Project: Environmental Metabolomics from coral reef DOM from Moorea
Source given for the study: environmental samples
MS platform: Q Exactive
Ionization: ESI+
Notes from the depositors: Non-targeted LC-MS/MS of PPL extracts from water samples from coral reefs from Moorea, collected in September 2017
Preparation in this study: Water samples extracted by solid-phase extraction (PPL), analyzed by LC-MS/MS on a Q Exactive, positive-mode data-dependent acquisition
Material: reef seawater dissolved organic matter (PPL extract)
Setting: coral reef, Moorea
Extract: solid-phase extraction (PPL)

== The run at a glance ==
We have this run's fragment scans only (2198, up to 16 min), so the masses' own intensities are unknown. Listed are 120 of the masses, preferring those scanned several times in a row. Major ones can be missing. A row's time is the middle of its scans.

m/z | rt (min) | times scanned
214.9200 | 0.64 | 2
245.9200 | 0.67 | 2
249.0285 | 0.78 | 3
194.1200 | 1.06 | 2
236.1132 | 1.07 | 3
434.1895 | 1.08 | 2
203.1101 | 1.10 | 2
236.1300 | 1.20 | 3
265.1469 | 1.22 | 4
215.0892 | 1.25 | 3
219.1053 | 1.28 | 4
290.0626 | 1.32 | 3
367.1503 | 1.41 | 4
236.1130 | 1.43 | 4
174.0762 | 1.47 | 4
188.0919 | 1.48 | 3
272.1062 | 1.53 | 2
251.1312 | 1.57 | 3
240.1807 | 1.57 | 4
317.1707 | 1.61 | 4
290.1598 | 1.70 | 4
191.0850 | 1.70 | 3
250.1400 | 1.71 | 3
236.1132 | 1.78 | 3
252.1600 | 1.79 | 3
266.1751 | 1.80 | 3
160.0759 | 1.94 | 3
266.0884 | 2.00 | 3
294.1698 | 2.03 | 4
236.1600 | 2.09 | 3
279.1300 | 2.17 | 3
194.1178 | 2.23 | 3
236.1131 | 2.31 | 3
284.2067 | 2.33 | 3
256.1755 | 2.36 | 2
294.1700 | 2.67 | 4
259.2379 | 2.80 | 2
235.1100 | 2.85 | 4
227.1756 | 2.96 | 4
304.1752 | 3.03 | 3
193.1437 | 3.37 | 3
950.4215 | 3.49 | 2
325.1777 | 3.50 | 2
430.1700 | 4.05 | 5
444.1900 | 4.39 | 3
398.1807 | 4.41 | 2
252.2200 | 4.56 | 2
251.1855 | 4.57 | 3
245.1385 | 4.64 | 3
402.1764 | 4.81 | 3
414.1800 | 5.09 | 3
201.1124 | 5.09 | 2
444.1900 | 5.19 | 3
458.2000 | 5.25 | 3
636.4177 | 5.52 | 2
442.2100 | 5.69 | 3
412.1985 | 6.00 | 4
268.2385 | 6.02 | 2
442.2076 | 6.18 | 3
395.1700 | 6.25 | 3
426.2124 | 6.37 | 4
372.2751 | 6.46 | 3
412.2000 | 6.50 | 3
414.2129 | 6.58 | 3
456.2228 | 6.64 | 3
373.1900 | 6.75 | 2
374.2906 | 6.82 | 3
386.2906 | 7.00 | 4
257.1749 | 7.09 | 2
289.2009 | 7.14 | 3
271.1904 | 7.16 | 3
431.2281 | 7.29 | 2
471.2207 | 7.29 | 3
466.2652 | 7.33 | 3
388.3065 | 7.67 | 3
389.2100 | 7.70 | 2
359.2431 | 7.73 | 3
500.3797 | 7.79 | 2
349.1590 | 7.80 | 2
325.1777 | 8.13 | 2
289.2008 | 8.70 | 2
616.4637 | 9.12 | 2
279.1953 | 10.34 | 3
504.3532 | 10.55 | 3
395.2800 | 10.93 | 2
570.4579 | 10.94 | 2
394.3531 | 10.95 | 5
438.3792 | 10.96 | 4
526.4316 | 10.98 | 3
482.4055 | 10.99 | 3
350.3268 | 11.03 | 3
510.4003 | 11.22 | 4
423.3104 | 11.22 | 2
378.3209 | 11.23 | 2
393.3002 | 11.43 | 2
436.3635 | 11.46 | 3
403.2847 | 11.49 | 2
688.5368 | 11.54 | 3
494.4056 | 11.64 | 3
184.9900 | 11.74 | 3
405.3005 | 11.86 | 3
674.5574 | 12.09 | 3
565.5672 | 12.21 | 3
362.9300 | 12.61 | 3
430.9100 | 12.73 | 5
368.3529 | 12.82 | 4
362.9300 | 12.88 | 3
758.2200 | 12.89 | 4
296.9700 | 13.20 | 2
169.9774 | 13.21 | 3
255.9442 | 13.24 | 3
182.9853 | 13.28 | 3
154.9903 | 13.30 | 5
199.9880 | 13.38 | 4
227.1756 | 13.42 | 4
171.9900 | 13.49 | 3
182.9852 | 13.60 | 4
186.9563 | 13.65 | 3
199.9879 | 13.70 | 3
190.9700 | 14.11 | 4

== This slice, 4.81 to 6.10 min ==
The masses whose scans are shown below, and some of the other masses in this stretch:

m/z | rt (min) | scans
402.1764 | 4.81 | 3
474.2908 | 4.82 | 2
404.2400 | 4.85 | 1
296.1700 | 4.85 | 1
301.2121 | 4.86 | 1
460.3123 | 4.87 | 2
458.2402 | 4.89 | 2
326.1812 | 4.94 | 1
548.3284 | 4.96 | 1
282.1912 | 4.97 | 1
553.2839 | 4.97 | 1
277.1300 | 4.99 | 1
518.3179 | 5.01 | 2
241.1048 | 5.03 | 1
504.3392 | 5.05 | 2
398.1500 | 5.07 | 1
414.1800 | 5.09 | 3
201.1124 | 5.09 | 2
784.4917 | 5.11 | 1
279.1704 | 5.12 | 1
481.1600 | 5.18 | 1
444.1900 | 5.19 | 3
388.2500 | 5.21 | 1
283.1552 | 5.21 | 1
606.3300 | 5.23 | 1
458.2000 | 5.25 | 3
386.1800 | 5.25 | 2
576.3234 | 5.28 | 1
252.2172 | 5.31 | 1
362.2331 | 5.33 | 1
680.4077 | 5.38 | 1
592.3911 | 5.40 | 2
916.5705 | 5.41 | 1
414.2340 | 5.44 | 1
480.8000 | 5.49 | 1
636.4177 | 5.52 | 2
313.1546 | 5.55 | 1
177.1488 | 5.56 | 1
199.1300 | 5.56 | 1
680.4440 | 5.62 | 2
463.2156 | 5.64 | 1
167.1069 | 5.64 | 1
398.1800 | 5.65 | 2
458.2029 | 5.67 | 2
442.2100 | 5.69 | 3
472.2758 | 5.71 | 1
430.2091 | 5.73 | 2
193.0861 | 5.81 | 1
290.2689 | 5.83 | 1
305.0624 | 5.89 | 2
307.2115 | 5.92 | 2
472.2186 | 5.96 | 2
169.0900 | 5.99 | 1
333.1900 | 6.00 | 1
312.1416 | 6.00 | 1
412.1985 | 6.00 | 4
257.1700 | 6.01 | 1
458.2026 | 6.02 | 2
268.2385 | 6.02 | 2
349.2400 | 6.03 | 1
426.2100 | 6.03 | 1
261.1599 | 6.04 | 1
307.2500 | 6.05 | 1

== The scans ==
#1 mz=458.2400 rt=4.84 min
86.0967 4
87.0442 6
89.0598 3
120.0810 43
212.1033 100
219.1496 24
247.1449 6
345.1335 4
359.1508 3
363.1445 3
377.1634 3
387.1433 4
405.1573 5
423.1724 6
The ion is C23H32N5O5+. (p = 0.91).
Fragment ions: 87.0442 = C4H7O2+; 120.0810 = C8H10N+; 212.1033 = C9H14N3O3+; 219.1496 = C13H19N2O+; 247.1449 = C14H19N2O2+

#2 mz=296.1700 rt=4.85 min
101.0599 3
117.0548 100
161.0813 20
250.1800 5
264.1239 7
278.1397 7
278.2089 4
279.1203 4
By mass alone: 161.0813 C7H13O4+, 117.0548 C5H9O3+. Formula candidates: C12H26NO7+ 0.44. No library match.

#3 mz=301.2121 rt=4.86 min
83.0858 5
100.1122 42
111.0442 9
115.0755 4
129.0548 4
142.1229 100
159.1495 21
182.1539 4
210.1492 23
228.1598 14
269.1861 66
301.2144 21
Likely formula C15H28N2O4 ([M+H]+, ion C15H29N2O4+). (p = 1.00). Likely class: Fatty Acyls.
Possible structures for C15H28N2O4 [M+H]+ (probability): CC(=O)NCCCCCCNC(=O)CCCCCC(=O)O (in silico) (6%); COC(=O)CCCCC(=O)NCCCCCCNC(C)=O (in silico) (6%); other (88%)
Fragment ions: 83.0858 = C6H11+; 100.1122 = C6H14N+; 111.0442 = C6H7O2+; 142.1229 = C8H16NO+; 159.1495 = C8H19N2O+; 210.1492 = C12H20NO2+; 228.1598 = C12H22NO3+; 269.1861 = C14H25N2O3+; 301.2144 = C15H29N2O4+ precursor

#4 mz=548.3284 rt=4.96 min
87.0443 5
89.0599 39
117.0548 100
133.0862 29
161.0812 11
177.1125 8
[M+NH4]+ of C23H46O13, probably COC(=O)COCCOCCOCCOCCOCCOCCOCCOCCOCCOCCO. (p = 0.73). Likely class: Carboxylic acids and derivatives.
Possible structures for C23H46O13 [M+NH4]+ (probability): COC(=O)COCCOCCOCCOCCOCCOCCOCCOCCOCCOCCO (73%); O=C(O)CCOCCOCCOCCOCCOCCOCCOCCOCCOCCOCCO (4%); other (23%)
Fragment ions: 87.0443 = C4H7O2+; 89.0599 = C4H9O2+; 117.0548 = C5H9O3+; 133.0862 = C6H13O3+; 161.0812 = C7H13O4+; 177.1125 = C8H17O4+

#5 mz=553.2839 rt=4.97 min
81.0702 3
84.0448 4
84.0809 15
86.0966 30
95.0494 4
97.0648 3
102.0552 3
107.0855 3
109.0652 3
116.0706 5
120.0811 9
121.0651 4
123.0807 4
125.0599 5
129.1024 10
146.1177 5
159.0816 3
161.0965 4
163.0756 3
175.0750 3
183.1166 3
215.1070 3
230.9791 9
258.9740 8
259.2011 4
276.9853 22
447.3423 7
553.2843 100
Appears at about the same time as scan 4, and together they fit one molecule, C23H46O13, as [M+NH4]+ there and [M+Na]+ here. From this scan alone: By mass alone: 146.1177 C7H16NO2+, 129.1024 C6H13N2O+, 125.0599 C7H9O2+, 123.0807 C8H11O+, 121.0651 C8H9O+, 120.0811 C8H10N+, 116.0706 C5H10NO2+, 109.0652 C7H9O+, 107.0855 C8H11+, 102.0552 C4H8NO2+, 97.0648 C6H9O+, 95.0494 C6H7O+, 86.0966 C5H12N+, 84.0809 C5H10N+, 84.0448 C4H6NO+, 81.0702 C6H9+. No formula scored well. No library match.

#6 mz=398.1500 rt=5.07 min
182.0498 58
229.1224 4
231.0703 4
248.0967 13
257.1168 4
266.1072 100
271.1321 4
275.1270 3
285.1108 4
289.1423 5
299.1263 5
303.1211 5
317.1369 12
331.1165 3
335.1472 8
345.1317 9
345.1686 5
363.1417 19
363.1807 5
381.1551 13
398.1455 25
[M+H]+ of C16H23N5O5S; a weak lead is 2-Methylthioribosyl-trans-zeatin, CSc1nc(NCC=C(C)CO)c2ncn(C3OC(CO)C(O)C3O)c2n1 or something close to it. (p = 0.51).
Possible structures for C16H23N5O5S [M+H]+ (probability): 2-Methylthioribosyl-trans-zeatin, CSc1nc(NCC=C(C)CO)c2ncn(C3OC(CO)C(O)C3O)c2n1 (27%); other (73%)
Fragment ions: 182.0498 = C6H8N5S+; 231.0703 = C11H11N4S+; 248.0967 = C11H14N5S+; 266.1072 = C11H16N5OS+; 317.1369 = C16H19N3O4+•; 398.1455 = C16H24N5O5S+ precursor

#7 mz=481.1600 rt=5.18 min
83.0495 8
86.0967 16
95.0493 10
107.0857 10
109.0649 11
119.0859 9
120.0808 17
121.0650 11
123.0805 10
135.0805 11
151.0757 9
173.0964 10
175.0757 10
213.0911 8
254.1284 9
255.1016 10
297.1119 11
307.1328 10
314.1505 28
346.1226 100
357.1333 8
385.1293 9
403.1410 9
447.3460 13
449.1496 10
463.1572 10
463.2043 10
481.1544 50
By mass alone: 151.0757 C9H11O2+, 135.0805 C9H11O+, 123.0805 C8H11O+, 121.0650 C8H9O+, 120.0808 C8H10N+, 119.0859 C9H11+, 109.0649 C7H9O+, 107.0857 C8H11+, 95.0493 C6H7O+, 86.0967 C5H12N+, 83.0495 C5H7O+. No formula scored well. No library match.

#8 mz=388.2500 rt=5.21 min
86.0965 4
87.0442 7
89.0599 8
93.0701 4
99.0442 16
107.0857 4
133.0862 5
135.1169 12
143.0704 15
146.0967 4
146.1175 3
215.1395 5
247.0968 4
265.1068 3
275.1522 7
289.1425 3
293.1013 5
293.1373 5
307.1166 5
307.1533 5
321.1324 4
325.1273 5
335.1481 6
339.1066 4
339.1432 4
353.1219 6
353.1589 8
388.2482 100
Tentative composition C23H34NO4+. This scan alone may not settle the call. (p = 0.61).
Fragment ions: 86.0965 = C5H12N+; 87.0442 = C4H7O2+; 93.0701 = C7H9+; 99.0442 = C5H7O2+; 107.0857 = C8H11+; 135.1169 = C10H15+; 143.0704 = C7H11O3+; 146.0967 = C10H12N+; 146.1175 = C7H16NO2+; 247.0968 = C14H15O4+; 275.1522 = C16H21NO3+•; 388.2482 = C23H34NO4+ precursor

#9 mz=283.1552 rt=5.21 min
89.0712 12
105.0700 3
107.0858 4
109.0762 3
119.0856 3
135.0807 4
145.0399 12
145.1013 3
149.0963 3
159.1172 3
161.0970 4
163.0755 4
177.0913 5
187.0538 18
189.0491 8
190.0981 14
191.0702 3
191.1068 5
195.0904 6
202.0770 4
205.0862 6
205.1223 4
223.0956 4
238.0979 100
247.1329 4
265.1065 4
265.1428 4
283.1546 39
Probably not a sample metabolite as such: calcium adduct ion, CaC10H26N3O2Na+. (p = 0.61)

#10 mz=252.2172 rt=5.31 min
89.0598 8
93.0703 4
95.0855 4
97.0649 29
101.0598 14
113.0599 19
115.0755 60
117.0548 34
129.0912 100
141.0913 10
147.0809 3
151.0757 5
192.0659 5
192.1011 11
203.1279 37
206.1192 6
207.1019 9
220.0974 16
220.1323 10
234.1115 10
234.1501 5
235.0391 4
Likely formula C12H26O4 ([M+NH4]+, ion C12H30NO4+). (p = 0.88). Likely class: Organooxygen compounds. This scan alone may not settle the call.
Fragment ions: 89.0598 = C4H9O2+; 93.0703 = C7H9+; 95.0855 = C7H11+; 97.0649 = C6H9O+; 101.0598 = C5H9O2+; 113.0599 = C6H9O2+; 115.0755 = C6H11O2+; 117.0548 = C5H9O3+; 129.0912 = C7H13O2+

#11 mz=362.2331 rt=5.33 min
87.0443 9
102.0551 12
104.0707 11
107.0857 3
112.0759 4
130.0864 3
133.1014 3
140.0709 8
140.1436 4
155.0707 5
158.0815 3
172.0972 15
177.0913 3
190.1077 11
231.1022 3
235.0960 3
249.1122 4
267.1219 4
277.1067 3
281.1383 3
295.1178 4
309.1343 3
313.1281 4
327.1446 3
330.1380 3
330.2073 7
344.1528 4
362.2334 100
Likely formula C21H31NO4 ([M+H]+, ion C21H32NO4+). (p = 0.74).
Fragment ions: 87.0443 = C4H7O2+; 102.0551 = C4H8NO2+; 104.0707 = C4H10NO2+; 107.0857 = C8H11+; 112.0759 = C6H10NO+; 130.0864 = C6H12NO2+; 133.1014 = C10H13+; 140.0709 = C7H10NO2+; 140.1436 = C9H18N+; 155.0707 = C8H11O3+; 158.0815 = C7H12NO3+; 172.0972 = C8H14NO3+; 177.0913 = C11H13O2+; 190.1077 = C8H16NO4+; 231.1022 = C14H15O3+; 235.0960 = C13H15O4+; 249.1122 = C14H17O4+; 330.2073 = C20H28NO3+; 362.2334 = C21H32NO4+ precursor

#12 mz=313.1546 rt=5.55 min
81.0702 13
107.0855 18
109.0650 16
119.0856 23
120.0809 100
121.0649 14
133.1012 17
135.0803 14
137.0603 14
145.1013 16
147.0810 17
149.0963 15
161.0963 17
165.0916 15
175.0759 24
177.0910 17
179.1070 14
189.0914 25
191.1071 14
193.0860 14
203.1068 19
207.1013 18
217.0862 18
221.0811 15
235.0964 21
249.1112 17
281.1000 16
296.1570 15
Formula candidates: C18H21N2O3+ 0.57. If right, neutral C18H20N2O3, [M+H]+. Assuming C18H21N2O3+: peaks explained: 217.0862 C13H13O3+, 207.1013 C12H15O3+, 203.1068 C13H15O2+, 193.0860 C11H13O3+, 191.1071 C12H15O2+, 189.0914 C12H13O2+, 179.1070 C11H15O2+, 177.0910 C11H13O2+, 175.0759 C11H11O2+, 165.0916 C10H13O2+, 161.0963 C11H13O+, 149.0963 C10H13O+, 147.0810 C10H11O+, 145.1013 C11H13+, 137.0603 C8H9O2+, 135.0803 C9H11O+, 133.1012 C10H13+, 121.0649 C8H9O+, 120.0809 C8H10N+, 119.0856 C9H11+, 109.0650 C7H9O+, 107.0855 C8H11+, 81.0702 C6H9+. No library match.

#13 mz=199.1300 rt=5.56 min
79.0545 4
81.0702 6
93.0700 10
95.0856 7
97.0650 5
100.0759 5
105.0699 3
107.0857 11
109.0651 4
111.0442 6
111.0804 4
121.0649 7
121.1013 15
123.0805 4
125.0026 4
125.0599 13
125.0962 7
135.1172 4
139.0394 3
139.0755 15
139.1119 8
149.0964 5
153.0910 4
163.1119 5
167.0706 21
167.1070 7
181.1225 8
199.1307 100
Tentative composition C9H20NaO3+. Another ion of the same compound would help confirm this.

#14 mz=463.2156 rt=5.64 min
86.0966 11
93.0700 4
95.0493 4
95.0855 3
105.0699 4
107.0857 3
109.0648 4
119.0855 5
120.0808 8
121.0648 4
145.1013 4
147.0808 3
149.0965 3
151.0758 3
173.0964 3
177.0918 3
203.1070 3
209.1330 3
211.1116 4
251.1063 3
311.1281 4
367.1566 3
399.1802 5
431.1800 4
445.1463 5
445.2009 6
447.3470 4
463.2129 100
By mass alone: 151.0758 C9H11O2+, 149.0965 C10H13O+, 145.1013 C11H13+, 121.0648 C8H9O+, 120.0808 C8H10N+, 119.0855 C9H11+, 109.0648 C7H9O+, 107.0857 C8H11+, 105.0699 C8H9+, 95.0855 C7H11+, 95.0493 C6H7O+, 93.0700 C7H9+, 86.0966 C5H12N+. No formula scored well. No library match.

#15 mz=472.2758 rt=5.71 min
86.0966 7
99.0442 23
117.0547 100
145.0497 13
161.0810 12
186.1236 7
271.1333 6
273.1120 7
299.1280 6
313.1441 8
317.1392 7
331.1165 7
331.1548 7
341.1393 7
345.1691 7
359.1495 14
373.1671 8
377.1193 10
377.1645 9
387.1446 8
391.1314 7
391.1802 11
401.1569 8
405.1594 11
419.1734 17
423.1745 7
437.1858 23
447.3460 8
By mass alone: 161.0810 C7H13O4+, 145.0497 C6H9O4+, 117.0547 C5H9O3+, 99.0442 C5H7O2+, 86.0966 C5H12N+. No formula scored well. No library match.

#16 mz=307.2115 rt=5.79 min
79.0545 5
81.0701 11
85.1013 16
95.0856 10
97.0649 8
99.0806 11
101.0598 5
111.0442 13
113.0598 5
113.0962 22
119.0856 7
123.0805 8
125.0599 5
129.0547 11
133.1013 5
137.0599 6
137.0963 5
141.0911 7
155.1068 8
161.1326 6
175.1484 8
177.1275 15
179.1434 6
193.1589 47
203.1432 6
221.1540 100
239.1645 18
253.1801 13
The ion is C15H31O6+. This scan alone may not settle the call. (p = 0.90).
Fragment ions: 79.0545 = C6H7+; 81.0701 = C6H9+; 85.1013 = C6H13+; 95.0856 = C7H11+; 97.0649 = C6H9O+; 99.0806 = C6H11O+; 101.0598 = C5H9O2+; 111.0442 = C6H7O2+; 113.0598 = C6H9O2+; 113.0962 = C7H13O+; 119.0856 = C9H11+; 123.0805 = C8H11O+; 125.0599 = C7H9O2+; 129.0547 = C6H9O3+; 133.1013 = C10H13+; 137.0599 = C8H9O2+; 137.0963 = C9H13O+; 141.0911 = C8H13O2+; 155.1068 = C9H15O2+; 161.1326 = C12H17+; 175.1484 = C13H19+; 177.1275 = C12H17O+; 179.1434 = C12H19O+; 193.1589 = C13H21O+; 203.1432 = C14H19O+; 221.1540 = C14H21O2+; 239.1645 = C14H23O3+; 253.1801 = C15H25O3+

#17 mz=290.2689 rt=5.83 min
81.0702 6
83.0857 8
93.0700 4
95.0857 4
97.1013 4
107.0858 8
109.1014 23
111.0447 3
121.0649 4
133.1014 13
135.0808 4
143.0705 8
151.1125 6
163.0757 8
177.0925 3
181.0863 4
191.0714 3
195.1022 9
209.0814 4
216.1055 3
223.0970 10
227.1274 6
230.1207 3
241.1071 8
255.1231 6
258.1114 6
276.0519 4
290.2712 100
By mass alone: 83.0857 C6H11+, 81.0702 C6H9+. No formula scored well. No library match.

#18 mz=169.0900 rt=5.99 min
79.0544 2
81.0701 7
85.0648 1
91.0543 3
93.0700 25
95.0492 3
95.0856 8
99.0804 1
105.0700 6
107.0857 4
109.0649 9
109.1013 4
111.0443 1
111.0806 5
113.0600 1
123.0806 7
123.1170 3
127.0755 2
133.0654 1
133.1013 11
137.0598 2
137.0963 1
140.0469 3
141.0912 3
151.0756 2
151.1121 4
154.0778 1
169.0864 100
No formula scored well. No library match.

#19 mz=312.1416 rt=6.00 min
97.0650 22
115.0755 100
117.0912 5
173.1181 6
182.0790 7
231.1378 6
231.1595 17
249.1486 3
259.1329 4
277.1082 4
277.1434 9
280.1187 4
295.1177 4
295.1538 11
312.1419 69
Tentative composition C13H23NNaO6+. Another ion of the same compound would help confirm this. (p = 0.89).
Fragment ions: 97.0650 = C6H9O+; 115.0755 = C6H11O2+; 117.0912 = C6H13O2+; 173.1181 = C9H17O3+; 182.0790 = C7H13NNaO3+; 231.1595 = C12H23O4+; 312.1419 = C13H23NNaO6+ precursor

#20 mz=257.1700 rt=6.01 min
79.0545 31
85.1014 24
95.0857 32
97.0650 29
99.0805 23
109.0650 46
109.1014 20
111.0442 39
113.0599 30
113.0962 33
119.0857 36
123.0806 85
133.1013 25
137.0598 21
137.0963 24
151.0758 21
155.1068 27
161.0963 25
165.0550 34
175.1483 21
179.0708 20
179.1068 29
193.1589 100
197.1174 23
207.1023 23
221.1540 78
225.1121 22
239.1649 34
By mass alone: 137.0963 C9H13O+, 123.0806 C8H11O+, 113.0962 C7H13O+, 109.1014 C8H13+, 109.0650 C7H9O+, 99.0805 C6H11O+, 97.0650 C6H9O+, 95.0857 C7H11+, 85.1014 C6H13+, 79.0545 C6H7+. No formula scored well. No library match.

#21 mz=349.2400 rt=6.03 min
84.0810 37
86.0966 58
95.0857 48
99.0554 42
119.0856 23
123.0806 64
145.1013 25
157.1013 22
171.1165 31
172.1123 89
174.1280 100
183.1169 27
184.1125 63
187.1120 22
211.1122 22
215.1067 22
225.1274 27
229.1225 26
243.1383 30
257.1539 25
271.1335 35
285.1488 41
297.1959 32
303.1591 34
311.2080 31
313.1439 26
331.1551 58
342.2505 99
By mass alone: 174.1280 C12H16N+, 172.1123 C12H14N+, 171.1165 C13H15+, 157.1013 C12H13+, 145.1013 C11H13+, 123.0806 C8H11O+, 119.0856 C9H11+, 99.0554 C4H7N2O+, 95.0857 C7H11+, 86.0966 C5H12N+, 84.0810 C5H10N+. No formula scored well. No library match.

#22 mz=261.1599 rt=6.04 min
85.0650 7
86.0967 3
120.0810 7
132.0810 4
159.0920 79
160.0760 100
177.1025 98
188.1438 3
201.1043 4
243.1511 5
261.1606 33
Likely formula C15H20N2O2 ([M+H]+, ion C15H21N2O2+). (p = 0.97). Likely class: Indoles and derivatives.
Possible structures for C15H20N2O2 [M+H]+ (probability): CC(C)CC(=O)NCCc1c[nH]c2ccc(O)cc12 (in silico) (9%); CCC(C)C(=O)NCCc1c[nH]c2ccc(O)cc12 (in silico) (6%); C5:0 Serotonin, CCCCC(=O)NCCc1c[nH]c2ccc(O)cc12 (in silico) (3%); other (82%)
Fragment ions: 85.0650 = C5H9O+; 120.0810 = C8H10N+; 132.0810 = C9H10N+; 159.0920 = C10H11N2+; 160.0760 = C10H10NO+; 177.1025 = C10H13N2O+; 261.1606 = C15H21N2O2+ precursor

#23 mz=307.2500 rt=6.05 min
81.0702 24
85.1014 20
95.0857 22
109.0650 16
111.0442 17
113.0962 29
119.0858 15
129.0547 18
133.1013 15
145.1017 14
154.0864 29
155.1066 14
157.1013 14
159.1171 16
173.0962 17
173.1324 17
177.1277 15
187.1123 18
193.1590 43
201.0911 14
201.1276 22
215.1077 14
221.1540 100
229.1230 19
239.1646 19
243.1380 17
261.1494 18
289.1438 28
By mass alone: 95.0857 C7H11+, 85.1014 C6H13+, 81.0702 C6H9+. No formula scored well. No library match.

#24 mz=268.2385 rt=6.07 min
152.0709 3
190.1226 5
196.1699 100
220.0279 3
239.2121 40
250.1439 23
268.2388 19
Formula candidates: C15H30N3O+ 0.43. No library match.

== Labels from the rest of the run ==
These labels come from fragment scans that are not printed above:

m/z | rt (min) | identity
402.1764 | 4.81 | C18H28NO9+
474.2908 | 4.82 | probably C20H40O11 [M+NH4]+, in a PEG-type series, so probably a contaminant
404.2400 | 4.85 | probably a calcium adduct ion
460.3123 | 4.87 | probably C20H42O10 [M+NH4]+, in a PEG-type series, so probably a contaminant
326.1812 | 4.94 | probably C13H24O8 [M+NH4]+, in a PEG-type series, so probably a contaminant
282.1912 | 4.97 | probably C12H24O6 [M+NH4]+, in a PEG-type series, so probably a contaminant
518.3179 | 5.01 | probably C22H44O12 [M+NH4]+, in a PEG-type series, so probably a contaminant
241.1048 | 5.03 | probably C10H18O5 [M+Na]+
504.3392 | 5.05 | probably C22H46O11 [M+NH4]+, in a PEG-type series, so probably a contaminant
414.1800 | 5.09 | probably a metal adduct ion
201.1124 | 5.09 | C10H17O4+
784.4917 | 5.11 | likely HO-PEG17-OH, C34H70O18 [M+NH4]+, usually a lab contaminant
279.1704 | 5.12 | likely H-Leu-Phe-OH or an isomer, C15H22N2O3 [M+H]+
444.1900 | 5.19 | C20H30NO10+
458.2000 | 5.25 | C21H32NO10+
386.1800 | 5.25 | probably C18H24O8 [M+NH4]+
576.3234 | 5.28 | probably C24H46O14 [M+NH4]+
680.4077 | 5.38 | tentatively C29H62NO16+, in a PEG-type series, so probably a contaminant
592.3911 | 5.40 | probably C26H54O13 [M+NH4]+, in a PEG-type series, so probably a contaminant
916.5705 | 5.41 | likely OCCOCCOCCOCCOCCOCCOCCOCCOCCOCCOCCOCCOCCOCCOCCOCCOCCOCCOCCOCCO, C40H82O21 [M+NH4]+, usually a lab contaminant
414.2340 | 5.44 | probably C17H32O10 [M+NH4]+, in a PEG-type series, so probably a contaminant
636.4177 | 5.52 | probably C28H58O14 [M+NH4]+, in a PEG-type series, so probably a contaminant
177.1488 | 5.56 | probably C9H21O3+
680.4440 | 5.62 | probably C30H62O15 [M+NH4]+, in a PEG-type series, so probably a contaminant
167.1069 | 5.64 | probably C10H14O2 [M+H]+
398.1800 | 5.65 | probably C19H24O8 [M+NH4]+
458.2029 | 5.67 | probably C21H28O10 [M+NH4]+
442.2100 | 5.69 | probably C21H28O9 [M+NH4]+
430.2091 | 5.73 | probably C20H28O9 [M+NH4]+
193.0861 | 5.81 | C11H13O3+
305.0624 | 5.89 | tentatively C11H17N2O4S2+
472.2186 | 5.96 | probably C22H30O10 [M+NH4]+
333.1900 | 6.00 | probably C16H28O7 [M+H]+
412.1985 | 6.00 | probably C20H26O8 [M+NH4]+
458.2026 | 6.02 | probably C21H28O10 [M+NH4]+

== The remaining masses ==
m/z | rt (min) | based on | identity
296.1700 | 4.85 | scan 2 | unknown
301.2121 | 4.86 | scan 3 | probably C15H28N2O4 [M+H]+
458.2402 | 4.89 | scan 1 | C23H32N5O5+
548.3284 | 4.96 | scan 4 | likely COC(=O)COCCOCCOCCOCCOCCOCCOCCOCCOCCOCCO, C23H46O13 [M+NH4]+, usually a lab contaminant
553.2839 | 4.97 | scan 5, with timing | probably [M+Na]+ of the molecule that gives 548.3284 (likely COC(=O)COCCOCCOCCOCCOCCOCCOCCOCCOCCOCCO), usually a lab contaminant
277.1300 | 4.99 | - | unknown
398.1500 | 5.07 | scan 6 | tentatively 2-Methylthioribosyl-trans-zeatin or an isomer, C16H23N5O5S [M+H]+
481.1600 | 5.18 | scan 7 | unknown
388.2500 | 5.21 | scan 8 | tentatively C23H34NO4+
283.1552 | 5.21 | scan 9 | probably a calcium adduct ion
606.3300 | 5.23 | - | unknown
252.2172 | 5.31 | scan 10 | probably C12H26O4 [M+NH4]+
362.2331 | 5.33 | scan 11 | probably C21H31NO4 [M+H]+
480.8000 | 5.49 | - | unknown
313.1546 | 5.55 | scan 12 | unknown
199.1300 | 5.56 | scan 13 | tentatively C9H20NaO3+
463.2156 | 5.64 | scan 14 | unknown
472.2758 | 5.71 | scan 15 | unknown
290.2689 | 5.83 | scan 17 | unknown
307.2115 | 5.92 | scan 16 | probably C15H31O6+
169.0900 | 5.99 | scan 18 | unknown
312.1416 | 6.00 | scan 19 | tentatively C13H23NNaO6+
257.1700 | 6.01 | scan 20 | unknown
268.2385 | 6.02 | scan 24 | unknown
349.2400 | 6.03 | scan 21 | unknown
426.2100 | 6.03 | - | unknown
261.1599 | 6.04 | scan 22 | probably C15H20N2O2 [M+H]+
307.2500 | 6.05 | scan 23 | unknown

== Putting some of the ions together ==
- At 4.96 min, 2 masses probably come from one molecule, likely COC(=O)COCCOCCOCCOCCOCCOCCOCCOCCOCCOCCO (C23H46O13), usually a lab contaminant: 548.3284 [M+NH4]+ and 553.2839 [M+Na]+.